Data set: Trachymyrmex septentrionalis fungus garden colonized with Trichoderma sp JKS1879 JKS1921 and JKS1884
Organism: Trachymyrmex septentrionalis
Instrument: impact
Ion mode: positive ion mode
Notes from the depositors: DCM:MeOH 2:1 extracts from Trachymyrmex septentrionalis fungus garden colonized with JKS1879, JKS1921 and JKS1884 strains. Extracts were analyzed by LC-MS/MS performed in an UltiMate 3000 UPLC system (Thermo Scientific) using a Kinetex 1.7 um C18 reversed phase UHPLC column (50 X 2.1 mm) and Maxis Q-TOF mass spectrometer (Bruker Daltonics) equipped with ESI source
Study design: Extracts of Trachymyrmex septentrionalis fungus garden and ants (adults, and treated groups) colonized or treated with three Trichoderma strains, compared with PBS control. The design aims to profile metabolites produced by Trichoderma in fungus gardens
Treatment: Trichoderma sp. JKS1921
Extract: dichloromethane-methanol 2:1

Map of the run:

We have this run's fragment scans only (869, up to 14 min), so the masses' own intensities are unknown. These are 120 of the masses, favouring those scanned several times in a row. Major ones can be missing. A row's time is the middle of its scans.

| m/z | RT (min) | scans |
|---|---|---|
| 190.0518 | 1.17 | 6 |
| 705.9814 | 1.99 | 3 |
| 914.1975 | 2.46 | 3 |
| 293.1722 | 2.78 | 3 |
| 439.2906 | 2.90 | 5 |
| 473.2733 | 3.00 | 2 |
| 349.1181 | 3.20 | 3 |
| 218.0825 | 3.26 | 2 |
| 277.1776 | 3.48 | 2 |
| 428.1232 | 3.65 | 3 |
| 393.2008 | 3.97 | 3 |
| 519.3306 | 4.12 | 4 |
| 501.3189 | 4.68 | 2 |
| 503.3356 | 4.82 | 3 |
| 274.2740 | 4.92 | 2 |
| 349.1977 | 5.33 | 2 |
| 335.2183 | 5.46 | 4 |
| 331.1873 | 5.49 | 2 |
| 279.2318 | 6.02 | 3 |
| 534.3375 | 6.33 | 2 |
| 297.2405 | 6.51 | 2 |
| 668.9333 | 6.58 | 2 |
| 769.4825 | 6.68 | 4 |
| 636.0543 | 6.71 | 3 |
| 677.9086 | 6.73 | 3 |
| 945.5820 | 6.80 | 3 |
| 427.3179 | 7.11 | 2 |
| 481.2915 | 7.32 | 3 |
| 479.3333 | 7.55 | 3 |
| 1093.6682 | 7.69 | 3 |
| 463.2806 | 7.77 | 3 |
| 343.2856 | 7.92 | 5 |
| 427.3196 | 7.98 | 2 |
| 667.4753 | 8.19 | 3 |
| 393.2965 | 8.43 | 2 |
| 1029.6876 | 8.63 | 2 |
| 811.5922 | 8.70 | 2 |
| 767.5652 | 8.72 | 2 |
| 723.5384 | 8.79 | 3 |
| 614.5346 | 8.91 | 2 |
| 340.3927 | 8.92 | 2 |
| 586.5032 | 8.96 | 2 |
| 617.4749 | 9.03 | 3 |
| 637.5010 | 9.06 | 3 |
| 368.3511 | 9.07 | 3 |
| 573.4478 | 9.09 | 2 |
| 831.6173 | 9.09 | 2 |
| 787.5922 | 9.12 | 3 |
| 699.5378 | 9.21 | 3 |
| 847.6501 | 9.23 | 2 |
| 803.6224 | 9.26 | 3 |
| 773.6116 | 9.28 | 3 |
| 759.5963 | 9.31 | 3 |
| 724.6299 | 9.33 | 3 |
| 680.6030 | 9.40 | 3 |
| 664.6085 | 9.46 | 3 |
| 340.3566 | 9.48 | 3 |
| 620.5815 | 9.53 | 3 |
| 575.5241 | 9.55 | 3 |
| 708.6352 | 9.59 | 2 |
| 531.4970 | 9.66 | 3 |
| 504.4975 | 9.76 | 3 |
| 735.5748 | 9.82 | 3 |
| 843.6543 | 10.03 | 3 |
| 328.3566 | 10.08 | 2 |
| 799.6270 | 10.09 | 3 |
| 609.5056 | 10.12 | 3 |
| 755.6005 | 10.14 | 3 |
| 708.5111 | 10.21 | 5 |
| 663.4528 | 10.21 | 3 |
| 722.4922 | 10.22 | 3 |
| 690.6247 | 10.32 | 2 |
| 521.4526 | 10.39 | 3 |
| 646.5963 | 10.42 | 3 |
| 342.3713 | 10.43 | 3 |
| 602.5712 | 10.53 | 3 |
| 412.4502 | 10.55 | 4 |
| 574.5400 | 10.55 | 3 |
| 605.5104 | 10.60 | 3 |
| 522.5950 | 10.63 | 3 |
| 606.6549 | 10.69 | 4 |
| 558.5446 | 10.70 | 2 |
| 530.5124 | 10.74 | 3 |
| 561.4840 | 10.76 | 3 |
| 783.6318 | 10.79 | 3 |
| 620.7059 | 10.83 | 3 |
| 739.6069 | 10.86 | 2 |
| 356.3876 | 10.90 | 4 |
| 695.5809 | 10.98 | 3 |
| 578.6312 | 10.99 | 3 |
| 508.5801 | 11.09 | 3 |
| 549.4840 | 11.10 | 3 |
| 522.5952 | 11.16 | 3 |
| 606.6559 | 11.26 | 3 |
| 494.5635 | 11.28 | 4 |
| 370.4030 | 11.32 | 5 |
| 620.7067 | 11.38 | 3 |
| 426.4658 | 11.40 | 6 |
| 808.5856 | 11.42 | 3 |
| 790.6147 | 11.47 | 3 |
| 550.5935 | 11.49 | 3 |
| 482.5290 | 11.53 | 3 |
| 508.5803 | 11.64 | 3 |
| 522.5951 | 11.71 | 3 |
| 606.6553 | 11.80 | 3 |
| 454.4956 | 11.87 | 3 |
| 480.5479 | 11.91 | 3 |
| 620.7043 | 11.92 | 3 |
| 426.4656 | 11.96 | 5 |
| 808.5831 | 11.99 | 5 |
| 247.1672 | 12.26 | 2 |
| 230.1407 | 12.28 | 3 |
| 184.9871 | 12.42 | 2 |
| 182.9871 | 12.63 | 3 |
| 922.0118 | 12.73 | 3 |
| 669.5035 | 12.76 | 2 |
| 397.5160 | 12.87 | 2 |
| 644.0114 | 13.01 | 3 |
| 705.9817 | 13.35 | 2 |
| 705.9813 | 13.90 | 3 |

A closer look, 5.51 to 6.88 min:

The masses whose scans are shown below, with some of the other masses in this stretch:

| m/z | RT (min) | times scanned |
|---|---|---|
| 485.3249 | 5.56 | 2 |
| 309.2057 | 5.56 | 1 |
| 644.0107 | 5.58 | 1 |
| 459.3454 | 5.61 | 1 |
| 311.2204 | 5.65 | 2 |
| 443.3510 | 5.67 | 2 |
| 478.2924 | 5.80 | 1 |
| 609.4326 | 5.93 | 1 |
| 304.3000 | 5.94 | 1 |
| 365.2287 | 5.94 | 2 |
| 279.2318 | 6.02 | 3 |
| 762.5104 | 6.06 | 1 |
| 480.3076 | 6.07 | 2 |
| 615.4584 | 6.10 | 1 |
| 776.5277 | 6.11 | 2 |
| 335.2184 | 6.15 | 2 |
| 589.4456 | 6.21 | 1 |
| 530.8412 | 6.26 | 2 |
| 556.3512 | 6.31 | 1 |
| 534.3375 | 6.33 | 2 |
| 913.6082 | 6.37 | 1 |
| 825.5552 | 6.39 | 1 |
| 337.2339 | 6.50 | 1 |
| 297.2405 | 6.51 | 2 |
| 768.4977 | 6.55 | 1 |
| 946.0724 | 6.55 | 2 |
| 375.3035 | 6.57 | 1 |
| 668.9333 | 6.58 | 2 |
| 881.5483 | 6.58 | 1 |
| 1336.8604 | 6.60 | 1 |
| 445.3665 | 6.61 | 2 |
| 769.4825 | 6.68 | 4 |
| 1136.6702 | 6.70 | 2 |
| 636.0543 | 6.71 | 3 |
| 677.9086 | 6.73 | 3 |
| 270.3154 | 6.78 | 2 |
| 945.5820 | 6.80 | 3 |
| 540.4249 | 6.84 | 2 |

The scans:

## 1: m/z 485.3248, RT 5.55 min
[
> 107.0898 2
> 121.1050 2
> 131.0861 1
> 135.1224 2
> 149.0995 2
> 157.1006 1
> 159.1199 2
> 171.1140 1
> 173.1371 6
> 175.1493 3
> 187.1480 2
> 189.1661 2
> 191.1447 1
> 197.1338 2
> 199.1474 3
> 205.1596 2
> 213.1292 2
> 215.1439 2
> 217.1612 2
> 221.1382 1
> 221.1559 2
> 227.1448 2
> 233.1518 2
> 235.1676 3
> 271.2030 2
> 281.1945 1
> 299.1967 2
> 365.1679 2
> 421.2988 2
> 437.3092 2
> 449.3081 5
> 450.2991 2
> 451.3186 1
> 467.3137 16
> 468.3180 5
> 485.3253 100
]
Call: Composition C30H45O5+; not identified further.

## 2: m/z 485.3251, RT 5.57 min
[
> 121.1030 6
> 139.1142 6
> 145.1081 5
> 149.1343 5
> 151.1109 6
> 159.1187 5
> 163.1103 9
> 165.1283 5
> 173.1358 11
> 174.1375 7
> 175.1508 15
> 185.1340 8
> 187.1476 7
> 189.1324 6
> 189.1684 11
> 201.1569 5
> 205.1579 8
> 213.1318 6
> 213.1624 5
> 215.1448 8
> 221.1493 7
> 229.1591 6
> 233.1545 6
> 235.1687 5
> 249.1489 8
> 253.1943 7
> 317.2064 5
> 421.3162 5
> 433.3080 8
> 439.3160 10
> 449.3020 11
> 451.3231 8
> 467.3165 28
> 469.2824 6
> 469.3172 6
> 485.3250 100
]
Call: Composition C30H45O5+; not identified further. This scan alone may not settle the call.

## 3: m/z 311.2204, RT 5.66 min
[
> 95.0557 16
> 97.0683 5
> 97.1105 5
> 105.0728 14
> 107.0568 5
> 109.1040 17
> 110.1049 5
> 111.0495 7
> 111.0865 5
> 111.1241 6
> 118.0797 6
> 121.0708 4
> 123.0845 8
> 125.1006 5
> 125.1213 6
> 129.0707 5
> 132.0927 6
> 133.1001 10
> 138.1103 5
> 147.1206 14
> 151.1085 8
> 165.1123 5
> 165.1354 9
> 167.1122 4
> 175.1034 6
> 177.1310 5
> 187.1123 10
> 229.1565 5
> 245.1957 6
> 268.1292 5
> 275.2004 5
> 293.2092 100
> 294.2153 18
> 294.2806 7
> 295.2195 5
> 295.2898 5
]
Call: Ion formula probably C18H31O4+.

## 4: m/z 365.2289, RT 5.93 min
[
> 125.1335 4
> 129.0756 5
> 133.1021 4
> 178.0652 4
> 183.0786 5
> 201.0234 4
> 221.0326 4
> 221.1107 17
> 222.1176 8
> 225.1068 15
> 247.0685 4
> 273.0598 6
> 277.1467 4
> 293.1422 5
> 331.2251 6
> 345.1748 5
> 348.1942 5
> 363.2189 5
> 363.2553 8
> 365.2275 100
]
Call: Low-mass fragments fit 133.1021 C10H13+, 125.1335 C9H17+.

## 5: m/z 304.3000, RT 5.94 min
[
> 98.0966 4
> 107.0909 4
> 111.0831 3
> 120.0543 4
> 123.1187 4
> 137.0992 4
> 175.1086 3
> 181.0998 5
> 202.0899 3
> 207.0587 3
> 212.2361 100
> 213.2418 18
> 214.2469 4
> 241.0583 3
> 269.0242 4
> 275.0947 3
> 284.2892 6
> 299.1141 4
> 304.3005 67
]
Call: Composition C21H38N+; not identified further. This scan alone may not settle the call.

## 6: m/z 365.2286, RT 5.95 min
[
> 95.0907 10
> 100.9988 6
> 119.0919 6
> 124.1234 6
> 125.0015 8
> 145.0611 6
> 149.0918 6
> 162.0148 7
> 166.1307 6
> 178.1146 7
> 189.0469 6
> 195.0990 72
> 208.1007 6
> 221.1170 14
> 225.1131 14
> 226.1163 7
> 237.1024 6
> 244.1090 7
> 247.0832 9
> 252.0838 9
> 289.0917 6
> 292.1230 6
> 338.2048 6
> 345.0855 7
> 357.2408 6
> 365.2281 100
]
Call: Low-mass fragments fit 149.0918 C5H13N2O3+, 145.0611 C5H9N2O3+.

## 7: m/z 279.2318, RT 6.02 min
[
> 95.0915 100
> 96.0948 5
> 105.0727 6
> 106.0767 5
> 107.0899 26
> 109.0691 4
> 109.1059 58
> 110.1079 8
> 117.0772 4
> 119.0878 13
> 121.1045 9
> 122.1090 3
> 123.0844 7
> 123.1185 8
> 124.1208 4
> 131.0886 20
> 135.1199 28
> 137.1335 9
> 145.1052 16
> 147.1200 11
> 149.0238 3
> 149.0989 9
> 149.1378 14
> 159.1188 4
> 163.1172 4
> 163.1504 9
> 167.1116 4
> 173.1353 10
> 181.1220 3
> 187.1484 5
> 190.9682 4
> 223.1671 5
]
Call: Ion formula probably C18H31O2+. This scan alone may not settle the call. Some main peaks are unassigned, so the spectrum may be mixed.

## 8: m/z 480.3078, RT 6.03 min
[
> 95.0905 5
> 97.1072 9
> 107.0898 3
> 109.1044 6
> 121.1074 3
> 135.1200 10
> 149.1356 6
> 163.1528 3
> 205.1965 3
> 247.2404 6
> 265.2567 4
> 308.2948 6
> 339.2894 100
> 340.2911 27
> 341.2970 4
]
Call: Fragments are those of a lysophosphatidylethanolamine. Mass fits LPE 18:1, C23H46NO7P, as [M+H]+. The chain is known only by its carbons and double bonds.
Peak formulas, by exact mass:
308.2948: C20H38NO+
339.2894: C21H39O3+

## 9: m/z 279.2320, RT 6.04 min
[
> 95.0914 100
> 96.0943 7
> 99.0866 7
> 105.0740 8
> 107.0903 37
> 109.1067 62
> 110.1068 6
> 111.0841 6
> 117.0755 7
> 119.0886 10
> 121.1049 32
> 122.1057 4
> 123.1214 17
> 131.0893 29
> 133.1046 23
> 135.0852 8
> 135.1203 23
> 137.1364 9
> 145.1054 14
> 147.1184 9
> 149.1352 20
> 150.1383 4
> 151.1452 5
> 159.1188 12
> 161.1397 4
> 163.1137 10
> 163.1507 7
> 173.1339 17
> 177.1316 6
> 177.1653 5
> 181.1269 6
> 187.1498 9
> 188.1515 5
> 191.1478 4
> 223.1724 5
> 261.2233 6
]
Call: Composition C18H31O2+; not identified further. This scan alone may not settle the call. Some main peaks are unassigned, so the spectrum may be mixed.

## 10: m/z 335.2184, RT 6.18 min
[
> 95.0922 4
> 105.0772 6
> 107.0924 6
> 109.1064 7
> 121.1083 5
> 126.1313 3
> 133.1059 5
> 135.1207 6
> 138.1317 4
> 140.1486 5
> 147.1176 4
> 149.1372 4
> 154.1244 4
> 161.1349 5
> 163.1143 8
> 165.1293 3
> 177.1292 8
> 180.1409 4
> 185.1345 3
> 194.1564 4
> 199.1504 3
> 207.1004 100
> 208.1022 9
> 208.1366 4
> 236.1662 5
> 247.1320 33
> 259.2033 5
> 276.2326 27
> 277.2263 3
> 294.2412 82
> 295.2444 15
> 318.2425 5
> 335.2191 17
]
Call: Tentatively the lipid FA 18:2;O2 (C18H32O4, [M+Na]+).
Peak formulas, by exact mass:
177.1292: C12H17O+
207.1004: C10H16NaO3+
247.1320: C13H20NaO3+ (C5H12O lost)
259.2033: C16H28NaO+ (C2H4O3 lost)
335.2191: C18H32NaO4+ precursor

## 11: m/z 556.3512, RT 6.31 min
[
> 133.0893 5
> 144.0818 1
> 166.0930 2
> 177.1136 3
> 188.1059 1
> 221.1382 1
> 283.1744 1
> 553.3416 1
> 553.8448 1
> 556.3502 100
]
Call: Ranked ion formulas (unconfirmed): C26H56NO7P2+, score 0.13. Low-mass fragments fit 144.0818 C10H10N+.

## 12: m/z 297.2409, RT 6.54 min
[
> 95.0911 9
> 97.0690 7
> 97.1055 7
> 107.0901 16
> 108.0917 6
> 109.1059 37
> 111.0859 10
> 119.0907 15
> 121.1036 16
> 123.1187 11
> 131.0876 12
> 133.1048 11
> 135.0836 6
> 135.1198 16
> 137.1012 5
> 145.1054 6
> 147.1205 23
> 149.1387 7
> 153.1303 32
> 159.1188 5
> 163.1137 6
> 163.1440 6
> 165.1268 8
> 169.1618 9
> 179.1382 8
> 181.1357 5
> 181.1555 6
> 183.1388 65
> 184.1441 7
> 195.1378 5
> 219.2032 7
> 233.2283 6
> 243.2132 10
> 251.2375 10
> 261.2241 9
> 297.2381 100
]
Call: Mass differences fit CH2O2 to 251.2375.

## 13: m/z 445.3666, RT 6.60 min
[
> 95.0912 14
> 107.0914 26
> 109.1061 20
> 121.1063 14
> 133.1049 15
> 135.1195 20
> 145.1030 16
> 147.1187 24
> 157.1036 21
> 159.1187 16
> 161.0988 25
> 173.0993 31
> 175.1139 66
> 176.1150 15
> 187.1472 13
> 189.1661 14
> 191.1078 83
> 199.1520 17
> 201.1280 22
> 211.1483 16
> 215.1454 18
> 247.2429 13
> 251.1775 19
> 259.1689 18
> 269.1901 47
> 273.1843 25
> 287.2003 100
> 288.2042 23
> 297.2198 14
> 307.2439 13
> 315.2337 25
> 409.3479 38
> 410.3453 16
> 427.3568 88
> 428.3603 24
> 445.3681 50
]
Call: Ion C29H49O3+, likely [M+H]+ of C29H48O3; structure open. Class: Steroids and steroid derivatives.
Peak formulas, by exact mass:
145.1030: C11H13+
147.1187: C11H15+
159.1187: C12H15+
175.1139: C12H15O+
189.1661: C14H21+
191.1078: C12H15O2+
201.1280: C14H17O+
211.1483: C16H19+
215.1454: C15H19O+
247.2429: C18H31+
259.1689: C17H23O2+
273.1843: C18H25O2+
287.2003: C19H27O2+
315.2337: C21H31O2+
409.3479: C29H45O+ (2 H2O lost)
427.3568: C29H47O2+ (H2O lost)
445.3681: C29H49O3+ precursor

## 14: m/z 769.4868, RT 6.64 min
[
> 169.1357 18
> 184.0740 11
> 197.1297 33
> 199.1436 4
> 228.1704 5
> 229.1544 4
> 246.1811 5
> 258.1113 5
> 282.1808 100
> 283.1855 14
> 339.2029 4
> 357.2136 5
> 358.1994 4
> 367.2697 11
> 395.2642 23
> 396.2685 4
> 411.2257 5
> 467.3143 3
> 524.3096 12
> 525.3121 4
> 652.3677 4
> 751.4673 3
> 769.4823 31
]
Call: Ion formula probably C36H65N8O10+.
Peak formulas, by exact mass:
169.1357: C9H17N2O+
197.1297: C10H17N2O2+
652.3677: C30H50N7O9+
769.4823: C36H65N8O10+ precursor

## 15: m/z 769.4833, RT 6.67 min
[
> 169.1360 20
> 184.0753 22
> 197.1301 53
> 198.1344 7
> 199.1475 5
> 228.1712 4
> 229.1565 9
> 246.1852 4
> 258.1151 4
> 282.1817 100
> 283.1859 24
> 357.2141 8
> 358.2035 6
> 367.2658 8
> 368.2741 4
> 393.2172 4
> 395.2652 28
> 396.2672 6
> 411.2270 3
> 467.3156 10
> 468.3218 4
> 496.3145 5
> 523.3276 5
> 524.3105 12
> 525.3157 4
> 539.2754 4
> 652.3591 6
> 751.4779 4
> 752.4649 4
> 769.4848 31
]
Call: Ion formula probably C36H65N8O10+.
Peak formulas, by exact mass:
197.1301: C10H17N2O2+
229.1565: C11H21N2O3+
282.1817: C14H24N3O3+
652.3591: C31H50N5O10+
752.4649: C36H62N7O10+ (NH3 lost)
769.4848: C36H65N8O10+ precursor

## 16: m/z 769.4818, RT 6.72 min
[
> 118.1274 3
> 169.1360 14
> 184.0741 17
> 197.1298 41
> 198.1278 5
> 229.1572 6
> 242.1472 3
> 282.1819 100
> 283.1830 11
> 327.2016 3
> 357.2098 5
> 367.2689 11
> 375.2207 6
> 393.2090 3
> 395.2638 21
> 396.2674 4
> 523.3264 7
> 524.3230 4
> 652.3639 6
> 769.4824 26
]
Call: Ion formula probably C36H65N8O10+.
Peak formulas, by exact mass:
197.1298: C10H17N2O2+
198.1278: C14H16N+
229.1572: C11H21N2O3+
282.1819: C14H24N3O3+
652.3639: C31H50N5O10+
769.4824: C36H65N8O10+ precursor

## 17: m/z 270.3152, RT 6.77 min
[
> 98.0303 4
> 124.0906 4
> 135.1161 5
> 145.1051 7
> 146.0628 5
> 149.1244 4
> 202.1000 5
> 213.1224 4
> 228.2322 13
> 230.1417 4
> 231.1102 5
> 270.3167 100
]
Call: Ion formula probably C18H40N+.

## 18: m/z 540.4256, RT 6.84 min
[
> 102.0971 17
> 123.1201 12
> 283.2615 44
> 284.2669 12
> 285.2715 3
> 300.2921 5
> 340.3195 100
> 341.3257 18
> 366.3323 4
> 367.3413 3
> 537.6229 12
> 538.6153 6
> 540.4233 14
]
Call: Composition C31H58NO6+; not identified further. This scan alone may not settle the call.

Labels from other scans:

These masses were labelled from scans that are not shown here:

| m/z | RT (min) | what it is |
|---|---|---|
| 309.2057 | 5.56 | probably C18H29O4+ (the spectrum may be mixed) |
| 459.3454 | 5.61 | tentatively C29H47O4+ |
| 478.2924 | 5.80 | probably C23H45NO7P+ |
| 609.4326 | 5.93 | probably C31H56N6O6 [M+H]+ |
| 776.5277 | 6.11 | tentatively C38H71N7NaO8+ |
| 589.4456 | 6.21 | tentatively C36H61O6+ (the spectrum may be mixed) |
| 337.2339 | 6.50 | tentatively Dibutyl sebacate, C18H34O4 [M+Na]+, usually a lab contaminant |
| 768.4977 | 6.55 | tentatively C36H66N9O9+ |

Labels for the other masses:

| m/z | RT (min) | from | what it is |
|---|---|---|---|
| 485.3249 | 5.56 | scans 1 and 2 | probably C30H45O5+ |
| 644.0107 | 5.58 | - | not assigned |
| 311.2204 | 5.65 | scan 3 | tentatively C18H31O4+ |
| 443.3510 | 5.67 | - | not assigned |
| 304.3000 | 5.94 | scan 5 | probably C21H38N+ |
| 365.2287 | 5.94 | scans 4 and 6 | not assigned |
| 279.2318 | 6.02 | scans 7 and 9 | tentatively C18H31O2+ (the spectrum may be mixed) |
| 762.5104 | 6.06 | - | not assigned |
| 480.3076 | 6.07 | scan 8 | LPE 18:1, C23H46NO7P [M+H]+ |
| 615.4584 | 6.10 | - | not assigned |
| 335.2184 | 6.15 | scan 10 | tentatively FA 18:2;O2, C18H32O4 [M+Na]+ |
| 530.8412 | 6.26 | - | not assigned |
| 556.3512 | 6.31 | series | likely a PEG-type polymer or detergent, one of a series with steps of C2H4O |
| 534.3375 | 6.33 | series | likely a PEG-type polymer or detergent, one of a series with steps of C2H4O |
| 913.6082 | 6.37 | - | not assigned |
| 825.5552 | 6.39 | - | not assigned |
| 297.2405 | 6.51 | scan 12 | not assigned |
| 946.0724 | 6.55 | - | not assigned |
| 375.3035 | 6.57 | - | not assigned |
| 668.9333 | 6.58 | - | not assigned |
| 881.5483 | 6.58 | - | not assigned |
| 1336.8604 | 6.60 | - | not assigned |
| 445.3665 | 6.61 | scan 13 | probably C29H48O3 [M+H]+ |
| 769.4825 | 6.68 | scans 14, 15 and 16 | tentatively C36H65N8O10+ |
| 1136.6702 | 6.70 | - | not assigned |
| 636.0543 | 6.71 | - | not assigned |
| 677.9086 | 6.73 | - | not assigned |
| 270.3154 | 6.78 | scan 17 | tentatively C18H40N+ |
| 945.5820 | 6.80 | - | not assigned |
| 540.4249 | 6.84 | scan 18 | probably C31H58NO6+ |